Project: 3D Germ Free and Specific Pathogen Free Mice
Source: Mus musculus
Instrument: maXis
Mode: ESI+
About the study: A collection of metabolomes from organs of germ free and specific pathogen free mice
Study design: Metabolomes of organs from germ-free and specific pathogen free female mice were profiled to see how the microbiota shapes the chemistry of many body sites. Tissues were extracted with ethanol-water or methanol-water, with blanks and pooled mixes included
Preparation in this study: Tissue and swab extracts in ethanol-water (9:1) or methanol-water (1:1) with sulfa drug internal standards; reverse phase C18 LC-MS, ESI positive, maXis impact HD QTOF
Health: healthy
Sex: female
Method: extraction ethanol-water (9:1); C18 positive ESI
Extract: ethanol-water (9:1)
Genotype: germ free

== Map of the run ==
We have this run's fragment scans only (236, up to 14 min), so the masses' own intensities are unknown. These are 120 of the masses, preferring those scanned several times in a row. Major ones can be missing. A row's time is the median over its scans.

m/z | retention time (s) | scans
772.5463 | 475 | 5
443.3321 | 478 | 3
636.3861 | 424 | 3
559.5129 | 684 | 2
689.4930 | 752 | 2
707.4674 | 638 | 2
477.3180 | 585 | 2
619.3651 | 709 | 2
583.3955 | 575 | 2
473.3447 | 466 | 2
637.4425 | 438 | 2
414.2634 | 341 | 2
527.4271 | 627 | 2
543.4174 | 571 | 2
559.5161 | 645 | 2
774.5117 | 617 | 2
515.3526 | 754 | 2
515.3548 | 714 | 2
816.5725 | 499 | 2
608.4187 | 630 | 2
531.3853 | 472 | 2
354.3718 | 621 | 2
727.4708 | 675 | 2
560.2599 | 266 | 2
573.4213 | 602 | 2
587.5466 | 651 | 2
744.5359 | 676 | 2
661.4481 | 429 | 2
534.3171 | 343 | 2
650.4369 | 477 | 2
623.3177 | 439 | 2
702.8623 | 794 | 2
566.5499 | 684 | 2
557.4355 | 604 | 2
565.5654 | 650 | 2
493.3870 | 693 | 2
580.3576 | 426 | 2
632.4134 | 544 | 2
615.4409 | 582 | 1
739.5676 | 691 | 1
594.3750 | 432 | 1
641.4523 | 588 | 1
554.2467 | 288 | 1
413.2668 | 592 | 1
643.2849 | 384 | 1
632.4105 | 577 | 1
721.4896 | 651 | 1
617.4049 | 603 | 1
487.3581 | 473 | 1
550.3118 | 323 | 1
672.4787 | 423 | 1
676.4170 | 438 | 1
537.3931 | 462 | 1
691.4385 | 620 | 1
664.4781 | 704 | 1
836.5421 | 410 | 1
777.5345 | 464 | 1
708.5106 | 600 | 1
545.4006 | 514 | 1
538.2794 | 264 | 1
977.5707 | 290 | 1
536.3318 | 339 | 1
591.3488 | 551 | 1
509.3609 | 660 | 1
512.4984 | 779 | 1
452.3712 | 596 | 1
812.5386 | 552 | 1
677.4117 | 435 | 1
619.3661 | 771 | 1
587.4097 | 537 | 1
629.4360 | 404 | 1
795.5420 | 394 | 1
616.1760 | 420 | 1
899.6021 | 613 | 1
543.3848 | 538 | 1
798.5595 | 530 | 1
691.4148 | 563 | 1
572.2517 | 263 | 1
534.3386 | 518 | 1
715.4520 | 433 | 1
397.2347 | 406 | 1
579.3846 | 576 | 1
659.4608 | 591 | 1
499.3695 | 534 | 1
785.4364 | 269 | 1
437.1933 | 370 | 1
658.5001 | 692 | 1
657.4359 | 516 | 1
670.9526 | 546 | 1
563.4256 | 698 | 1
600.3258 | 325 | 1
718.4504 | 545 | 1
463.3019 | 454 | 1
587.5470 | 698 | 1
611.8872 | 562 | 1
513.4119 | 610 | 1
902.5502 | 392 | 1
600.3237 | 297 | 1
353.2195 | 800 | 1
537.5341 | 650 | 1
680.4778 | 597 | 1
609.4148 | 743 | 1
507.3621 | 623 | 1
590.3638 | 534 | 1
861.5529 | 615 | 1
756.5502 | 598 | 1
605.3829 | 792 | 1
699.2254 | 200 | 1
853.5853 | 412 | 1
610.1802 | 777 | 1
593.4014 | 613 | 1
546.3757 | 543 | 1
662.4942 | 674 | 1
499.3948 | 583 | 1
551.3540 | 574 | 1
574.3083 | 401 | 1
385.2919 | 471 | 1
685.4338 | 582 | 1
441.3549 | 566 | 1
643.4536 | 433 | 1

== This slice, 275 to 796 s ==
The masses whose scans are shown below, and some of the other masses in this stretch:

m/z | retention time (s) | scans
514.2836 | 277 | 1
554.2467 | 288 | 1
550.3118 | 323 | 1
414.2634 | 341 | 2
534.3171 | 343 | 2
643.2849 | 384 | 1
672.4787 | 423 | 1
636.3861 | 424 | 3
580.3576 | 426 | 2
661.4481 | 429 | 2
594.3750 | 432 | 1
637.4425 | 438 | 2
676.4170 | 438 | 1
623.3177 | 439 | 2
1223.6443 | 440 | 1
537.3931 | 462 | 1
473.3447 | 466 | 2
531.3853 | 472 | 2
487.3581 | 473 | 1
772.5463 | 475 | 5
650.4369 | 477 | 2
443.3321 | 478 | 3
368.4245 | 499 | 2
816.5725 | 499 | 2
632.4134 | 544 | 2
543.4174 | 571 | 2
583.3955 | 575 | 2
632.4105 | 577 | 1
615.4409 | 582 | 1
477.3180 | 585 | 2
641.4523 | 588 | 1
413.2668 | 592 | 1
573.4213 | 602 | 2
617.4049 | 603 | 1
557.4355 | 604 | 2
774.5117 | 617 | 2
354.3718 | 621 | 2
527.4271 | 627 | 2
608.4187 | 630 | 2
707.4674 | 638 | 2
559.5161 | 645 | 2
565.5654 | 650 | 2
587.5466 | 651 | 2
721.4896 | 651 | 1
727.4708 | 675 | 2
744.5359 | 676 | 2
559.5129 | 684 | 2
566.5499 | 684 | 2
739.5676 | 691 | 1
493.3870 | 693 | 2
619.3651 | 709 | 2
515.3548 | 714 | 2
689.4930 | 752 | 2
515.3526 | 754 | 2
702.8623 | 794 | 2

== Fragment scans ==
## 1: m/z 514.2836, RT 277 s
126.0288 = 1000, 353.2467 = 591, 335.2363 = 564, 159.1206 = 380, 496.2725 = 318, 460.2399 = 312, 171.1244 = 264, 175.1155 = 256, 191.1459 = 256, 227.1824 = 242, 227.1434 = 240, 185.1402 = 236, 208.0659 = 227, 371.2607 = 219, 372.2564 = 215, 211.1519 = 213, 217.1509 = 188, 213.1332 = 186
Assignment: Best ion formula, uncertain: C26H44NO7S+. (p = 0.88). Likely class: Steroids and steroid derivatives.
Assigned peaks: 159.1206 C9H19S+; 175.1155 C9H19OS+; 191.1459 C10H23OS+; 211.1519 C13H23S+; 227.1434 C16H19O+; 227.1824 C14H27S+; 335.2363 C24H31O+; 353.2467 C24H33O2+; 371.2607 C21H39O3S+; 372.2564 C20H38NO3S+; 496.2725 C26H42NO6S+ (H2O lost)

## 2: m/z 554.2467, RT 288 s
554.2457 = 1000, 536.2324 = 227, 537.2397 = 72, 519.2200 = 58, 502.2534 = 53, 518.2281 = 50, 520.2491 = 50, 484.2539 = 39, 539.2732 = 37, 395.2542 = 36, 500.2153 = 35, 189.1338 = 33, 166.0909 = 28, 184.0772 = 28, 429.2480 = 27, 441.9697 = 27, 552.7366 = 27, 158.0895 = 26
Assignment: Ion C27H34FN7O3P+; neutral C27H33FN7O3P, RDBE 15; structure open.

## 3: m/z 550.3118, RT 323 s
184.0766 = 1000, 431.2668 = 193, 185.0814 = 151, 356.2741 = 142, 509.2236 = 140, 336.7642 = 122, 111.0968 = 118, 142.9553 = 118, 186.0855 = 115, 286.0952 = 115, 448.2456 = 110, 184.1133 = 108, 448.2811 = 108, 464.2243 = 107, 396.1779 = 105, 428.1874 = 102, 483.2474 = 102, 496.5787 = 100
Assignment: Tentatively the lipid PC 18:1;O2 (C26H50NO10P, [M+H-H2O]+). This scan alone may not settle the call. (p = 0.52).
Assigned peaks: 184.0766 C12H10NO+; 286.0952 C13H19O5P+•; 396.1779 C16H31NO8P+; 448.2456 C21H39NO7P+; 448.2811 C22H43NO6P+

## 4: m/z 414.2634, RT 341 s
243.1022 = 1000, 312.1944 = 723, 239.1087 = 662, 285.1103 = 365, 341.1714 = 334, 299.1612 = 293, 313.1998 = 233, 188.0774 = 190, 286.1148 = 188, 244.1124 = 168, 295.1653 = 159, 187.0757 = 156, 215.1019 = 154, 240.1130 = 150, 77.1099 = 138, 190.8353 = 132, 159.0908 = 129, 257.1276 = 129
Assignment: Best ion formula, uncertain: C25H36NO4+.

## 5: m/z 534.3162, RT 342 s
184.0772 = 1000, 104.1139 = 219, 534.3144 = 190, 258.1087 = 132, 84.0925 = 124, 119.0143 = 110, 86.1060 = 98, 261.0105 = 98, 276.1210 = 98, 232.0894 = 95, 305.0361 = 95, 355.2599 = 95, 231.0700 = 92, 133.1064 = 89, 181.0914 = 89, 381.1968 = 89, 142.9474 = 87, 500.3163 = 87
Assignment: Ion formula C26H49NO8P+; adduct and structure open. This scan alone may not settle the call.

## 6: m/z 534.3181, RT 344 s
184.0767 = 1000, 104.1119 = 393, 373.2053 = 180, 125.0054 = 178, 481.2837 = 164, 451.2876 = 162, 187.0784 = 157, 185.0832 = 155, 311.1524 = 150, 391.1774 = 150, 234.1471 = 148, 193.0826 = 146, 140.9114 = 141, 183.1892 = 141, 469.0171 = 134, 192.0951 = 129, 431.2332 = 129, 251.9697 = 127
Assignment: Best ion formula, uncertain: C26H49NO8P+. This scan alone may not settle the call.

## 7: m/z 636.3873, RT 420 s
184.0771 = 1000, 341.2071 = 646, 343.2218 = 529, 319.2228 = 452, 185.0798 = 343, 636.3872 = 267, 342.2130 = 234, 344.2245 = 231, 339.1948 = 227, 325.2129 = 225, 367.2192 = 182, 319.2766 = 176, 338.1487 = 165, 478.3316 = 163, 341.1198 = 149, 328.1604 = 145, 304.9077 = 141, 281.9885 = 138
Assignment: Best ion formula, uncertain: C31H59NO10P+. This scan alone may not settle the call.

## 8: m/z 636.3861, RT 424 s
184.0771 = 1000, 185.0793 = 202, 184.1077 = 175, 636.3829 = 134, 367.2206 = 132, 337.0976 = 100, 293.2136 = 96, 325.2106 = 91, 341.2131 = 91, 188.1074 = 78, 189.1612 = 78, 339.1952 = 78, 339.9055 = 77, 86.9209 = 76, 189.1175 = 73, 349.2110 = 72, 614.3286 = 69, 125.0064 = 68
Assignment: Best ion formula, uncertain: C31H59NO10P+. This scan alone may not settle the call.

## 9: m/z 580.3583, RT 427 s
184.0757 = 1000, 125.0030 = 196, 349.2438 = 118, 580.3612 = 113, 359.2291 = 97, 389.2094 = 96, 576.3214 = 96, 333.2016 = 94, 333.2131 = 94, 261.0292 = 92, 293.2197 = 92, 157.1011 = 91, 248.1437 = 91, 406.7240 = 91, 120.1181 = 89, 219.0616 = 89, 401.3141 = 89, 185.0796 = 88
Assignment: Best ion formula, uncertain: C28H55NO9P+. This scan alone may not settle the call. (p = 0.70).
Assigned peaks: 157.1011 C12H13+; 184.0757 C12H10NO+; 219.0616 C5H16O7P+; 248.1437 C18H18N+; 389.2094 C19H34O6P+; 580.3612 C28H55NO9P+ precursor

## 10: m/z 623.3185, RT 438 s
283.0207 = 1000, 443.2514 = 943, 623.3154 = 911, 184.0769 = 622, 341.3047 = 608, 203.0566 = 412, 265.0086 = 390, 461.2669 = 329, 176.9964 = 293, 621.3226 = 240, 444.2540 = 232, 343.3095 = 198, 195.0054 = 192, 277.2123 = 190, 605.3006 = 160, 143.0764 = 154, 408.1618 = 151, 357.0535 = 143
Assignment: Neutral losses: C6H10O5 to 461.2669. Formula: undetermined. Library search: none.

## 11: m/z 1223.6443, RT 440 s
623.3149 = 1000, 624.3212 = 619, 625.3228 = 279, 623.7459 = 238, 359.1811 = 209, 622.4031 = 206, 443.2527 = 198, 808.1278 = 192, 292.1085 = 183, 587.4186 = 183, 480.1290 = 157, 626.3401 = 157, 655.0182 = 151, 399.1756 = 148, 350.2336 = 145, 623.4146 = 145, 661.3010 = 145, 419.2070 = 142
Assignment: Ion formula C54H106NaO24P2+; adduct and structure open. Another ion of the same compound would help confirm this. Some main peaks are unassigned, so the spectrum may be mixed.

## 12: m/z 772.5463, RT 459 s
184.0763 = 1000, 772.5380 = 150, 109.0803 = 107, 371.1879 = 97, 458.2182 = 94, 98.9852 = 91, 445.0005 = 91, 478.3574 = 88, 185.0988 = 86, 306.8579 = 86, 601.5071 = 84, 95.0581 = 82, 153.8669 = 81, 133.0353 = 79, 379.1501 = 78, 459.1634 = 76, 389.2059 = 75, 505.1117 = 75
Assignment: Likely the lipid PC 34:3;O (C42H78NO9P, [M+H]+). (p = 0.74).
Assigned peaks: 184.0763 C12H10NO+

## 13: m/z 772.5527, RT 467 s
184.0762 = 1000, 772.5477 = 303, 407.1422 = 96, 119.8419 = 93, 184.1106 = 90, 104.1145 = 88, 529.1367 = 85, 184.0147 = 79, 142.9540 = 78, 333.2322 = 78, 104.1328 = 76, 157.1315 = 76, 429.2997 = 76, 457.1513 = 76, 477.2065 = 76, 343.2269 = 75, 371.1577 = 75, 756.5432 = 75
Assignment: Tentatively the lipid PC 34:3;O (C42H78NO9P, [M+H]+). This scan alone may not settle the call. (p = 0.66).
Assigned peaks: 184.0147 C7H7NO3P+; 184.0762 C12H10NO+; 184.1106 C6H19NO3P+; 343.2269 C22H31O3+; 772.5477 C42H79NO9P+ precursor

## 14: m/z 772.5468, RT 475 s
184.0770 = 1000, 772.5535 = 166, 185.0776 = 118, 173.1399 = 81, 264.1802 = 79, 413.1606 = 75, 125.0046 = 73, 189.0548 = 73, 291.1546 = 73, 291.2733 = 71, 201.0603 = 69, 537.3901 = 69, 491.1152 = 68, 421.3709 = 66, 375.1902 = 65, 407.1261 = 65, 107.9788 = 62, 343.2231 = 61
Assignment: Best ion formula, uncertain: C42H79NO9P+.

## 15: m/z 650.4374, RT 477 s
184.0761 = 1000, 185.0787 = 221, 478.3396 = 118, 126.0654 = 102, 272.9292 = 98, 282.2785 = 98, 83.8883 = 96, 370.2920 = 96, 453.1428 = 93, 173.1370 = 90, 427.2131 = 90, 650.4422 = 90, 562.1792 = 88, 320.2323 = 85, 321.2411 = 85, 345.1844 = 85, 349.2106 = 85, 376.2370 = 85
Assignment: Likely the lipid PC 25:1;O (C33H64NO9P, [M+H]+). (p = 0.74).
Assigned peaks: 184.0761 C12H10NO+; 282.2785 C18H36NO+; 321.2411 C20H33O3+

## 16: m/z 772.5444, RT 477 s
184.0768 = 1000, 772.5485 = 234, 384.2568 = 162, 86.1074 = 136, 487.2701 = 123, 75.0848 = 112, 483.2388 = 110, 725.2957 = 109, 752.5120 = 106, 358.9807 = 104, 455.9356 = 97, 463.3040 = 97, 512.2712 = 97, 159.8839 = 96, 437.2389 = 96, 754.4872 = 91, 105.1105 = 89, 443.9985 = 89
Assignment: Tentatively the lipid PC 34:3;O (C42H78NO9P, [M+H]+). This scan alone may not settle the call. (p = 0.69).
Assigned peaks: 184.0768 C12H10NO+; 463.3040 C27H43O6+; 487.2701 C24H42NO7P+•; 772.5485 C42H79NO9P+ precursor

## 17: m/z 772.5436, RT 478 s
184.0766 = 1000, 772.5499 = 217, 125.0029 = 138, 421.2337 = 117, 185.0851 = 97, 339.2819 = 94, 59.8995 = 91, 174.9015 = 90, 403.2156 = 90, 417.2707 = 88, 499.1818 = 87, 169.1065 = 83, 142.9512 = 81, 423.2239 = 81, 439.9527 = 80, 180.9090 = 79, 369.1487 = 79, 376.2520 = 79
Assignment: Tentatively the lipid PC 34:3;O (C42H78NO9P, [M+H]+). This scan alone may not settle the call. (p = 0.68).
Assigned peaks: 184.0766 C12H10NO+; 421.2337 C20H38O7P+; 772.5499 C42H79NO9P+ precursor

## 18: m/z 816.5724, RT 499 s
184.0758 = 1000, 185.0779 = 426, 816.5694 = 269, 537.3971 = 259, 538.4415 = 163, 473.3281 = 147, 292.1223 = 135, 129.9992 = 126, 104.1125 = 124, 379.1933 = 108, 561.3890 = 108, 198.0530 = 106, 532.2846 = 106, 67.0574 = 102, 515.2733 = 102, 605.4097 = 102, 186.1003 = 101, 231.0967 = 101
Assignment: Tentatively the lipid PC 36:3;O2 (C44H82NO10P, [M+H]+). (p = 0.57).
Assigned peaks: 184.0758 C12H10NO+; 198.0530 C5H13NO5P+; 292.1223 C16H21O3P+•; 538.4415 C32H61NO3P+; 561.3890 C30H58O7P+; 816.5694 C44H83NO10P+ precursor

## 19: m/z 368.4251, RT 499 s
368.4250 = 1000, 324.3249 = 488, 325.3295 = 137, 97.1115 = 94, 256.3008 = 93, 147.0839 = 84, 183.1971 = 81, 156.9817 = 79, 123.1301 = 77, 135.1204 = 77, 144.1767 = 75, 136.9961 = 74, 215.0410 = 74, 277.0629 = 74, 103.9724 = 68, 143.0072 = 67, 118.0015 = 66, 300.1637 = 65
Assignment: Best ion formula, uncertain: C25H54N+. This scan alone may not settle the call.

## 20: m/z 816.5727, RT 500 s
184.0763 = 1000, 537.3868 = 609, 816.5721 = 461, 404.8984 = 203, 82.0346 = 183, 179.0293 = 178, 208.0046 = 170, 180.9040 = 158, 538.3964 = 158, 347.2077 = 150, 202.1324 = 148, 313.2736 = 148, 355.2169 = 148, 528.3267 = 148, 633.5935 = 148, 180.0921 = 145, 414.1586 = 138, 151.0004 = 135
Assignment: Tentatively the lipid PC 36:3;O2 (C44H82NO10P, [M+H]+).

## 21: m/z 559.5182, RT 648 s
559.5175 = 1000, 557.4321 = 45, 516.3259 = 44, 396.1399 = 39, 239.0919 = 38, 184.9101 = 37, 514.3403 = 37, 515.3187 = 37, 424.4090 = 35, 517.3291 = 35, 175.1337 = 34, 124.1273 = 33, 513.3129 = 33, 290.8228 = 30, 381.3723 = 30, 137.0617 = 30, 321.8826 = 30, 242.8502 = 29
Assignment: Best ion formula, uncertain: C34H68N2NaO2+. Another ion of the same compound would help confirm this.

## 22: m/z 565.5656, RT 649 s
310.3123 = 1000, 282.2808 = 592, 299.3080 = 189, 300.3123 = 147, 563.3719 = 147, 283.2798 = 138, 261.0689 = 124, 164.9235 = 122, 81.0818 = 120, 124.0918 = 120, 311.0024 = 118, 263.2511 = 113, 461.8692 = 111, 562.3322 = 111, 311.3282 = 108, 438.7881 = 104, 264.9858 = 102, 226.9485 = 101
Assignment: Best ion formula, uncertain: C36H73N2O2+.

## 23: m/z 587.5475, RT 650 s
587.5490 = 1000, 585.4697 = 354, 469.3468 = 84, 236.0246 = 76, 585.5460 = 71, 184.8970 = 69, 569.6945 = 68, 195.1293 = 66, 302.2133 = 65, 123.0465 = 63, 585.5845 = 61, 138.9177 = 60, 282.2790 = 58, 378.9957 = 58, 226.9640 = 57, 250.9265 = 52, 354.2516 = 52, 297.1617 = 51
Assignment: Best ion formula, uncertain: C36H72N2NaO2+. Another ion of the same compound would help confirm this.

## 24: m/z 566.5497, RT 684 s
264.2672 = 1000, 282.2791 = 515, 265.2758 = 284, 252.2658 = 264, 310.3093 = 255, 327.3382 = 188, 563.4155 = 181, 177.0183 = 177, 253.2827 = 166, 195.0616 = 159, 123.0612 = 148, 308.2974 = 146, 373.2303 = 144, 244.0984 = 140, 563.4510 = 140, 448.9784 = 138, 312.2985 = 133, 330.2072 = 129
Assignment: Cer 18:1;O2/18:0, C36H71NO3, [M+H]+; ceramide by its class-specific fragments.
Assigned peaks: 264.2672 C18H34N+; 282.2791 C18H36NO+; 310.3093 C20H40NO+

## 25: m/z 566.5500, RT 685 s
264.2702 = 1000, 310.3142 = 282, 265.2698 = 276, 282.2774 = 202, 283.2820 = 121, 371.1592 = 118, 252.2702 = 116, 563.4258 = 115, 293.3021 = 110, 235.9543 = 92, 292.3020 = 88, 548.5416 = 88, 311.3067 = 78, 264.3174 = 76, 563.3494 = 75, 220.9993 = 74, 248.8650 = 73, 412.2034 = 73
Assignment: Cer 18:1;O2/18:0, C36H71NO3, [M+H]+; ceramide by its class-specific fragments. Double-bond positions are not determined.
Assigned peaks: 264.2702 C18H34N+; 282.2774 C18H36NO+; 548.5416 C36H70NO2+ (H2O lost)

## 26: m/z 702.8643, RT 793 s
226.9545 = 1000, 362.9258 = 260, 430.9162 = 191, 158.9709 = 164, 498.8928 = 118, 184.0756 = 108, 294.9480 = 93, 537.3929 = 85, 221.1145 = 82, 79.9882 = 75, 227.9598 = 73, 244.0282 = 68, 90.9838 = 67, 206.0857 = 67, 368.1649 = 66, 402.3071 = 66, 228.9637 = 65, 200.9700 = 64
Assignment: Likely salt cluster ion. This scan alone may not settle the call. (p = 0.89)

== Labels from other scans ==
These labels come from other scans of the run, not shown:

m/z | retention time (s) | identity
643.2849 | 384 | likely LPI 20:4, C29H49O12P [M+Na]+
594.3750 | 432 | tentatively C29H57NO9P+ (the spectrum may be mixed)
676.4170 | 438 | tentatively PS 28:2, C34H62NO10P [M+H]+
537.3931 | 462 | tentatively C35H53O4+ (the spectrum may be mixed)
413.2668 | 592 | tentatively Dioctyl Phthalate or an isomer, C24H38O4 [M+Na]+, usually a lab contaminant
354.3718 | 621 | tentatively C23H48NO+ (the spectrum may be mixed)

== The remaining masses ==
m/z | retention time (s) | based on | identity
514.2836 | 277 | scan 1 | tentatively C26H44NO7S+
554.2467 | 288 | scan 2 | C27H34FN7O3P+
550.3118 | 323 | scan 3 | tentatively PC 18:1;O2, C26H50NO10P [M+H-H2O]+
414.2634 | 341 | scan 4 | tentatively C25H36NO4+
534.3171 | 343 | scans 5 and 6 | probably C26H49NO8P+
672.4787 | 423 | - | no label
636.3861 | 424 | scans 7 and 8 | tentatively C31H59NO10P+
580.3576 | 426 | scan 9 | tentatively C28H55NO9P+
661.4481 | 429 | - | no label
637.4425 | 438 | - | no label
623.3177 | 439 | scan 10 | no label
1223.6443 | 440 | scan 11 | probably C54H106NaO24P2+ (the spectrum may be mixed)
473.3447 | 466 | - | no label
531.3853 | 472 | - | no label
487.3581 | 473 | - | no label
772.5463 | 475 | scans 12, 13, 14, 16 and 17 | likely PC 34:3;O, C42H78NO9P [M+H]+
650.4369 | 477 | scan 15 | likely PC 25:1;O, C33H64NO9P [M+H]+
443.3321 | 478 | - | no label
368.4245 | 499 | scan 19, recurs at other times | tentatively C25H54N+ (perhaps background, or a peak's tail)
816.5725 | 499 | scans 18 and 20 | tentatively PC 36:3;O2, C44H82NO10P [M+H]+
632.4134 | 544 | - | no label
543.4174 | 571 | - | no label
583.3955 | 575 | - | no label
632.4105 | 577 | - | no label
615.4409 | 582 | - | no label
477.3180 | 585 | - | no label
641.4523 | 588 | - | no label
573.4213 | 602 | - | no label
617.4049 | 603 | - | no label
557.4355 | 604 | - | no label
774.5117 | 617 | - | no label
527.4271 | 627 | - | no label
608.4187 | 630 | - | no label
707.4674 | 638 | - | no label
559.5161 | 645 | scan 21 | tentatively C34H68N2NaO2+
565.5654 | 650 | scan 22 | tentatively C36H73N2O2+
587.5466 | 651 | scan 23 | tentatively C36H72N2NaO2+
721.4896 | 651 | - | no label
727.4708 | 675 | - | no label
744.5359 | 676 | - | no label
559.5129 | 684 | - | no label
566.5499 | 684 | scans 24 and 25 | Cer 18:1;O2/18:0, C36H71NO3 [M+H]+
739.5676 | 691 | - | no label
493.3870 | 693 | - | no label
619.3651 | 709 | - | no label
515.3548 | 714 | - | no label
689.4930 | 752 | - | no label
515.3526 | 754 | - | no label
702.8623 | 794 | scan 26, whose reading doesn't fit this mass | no label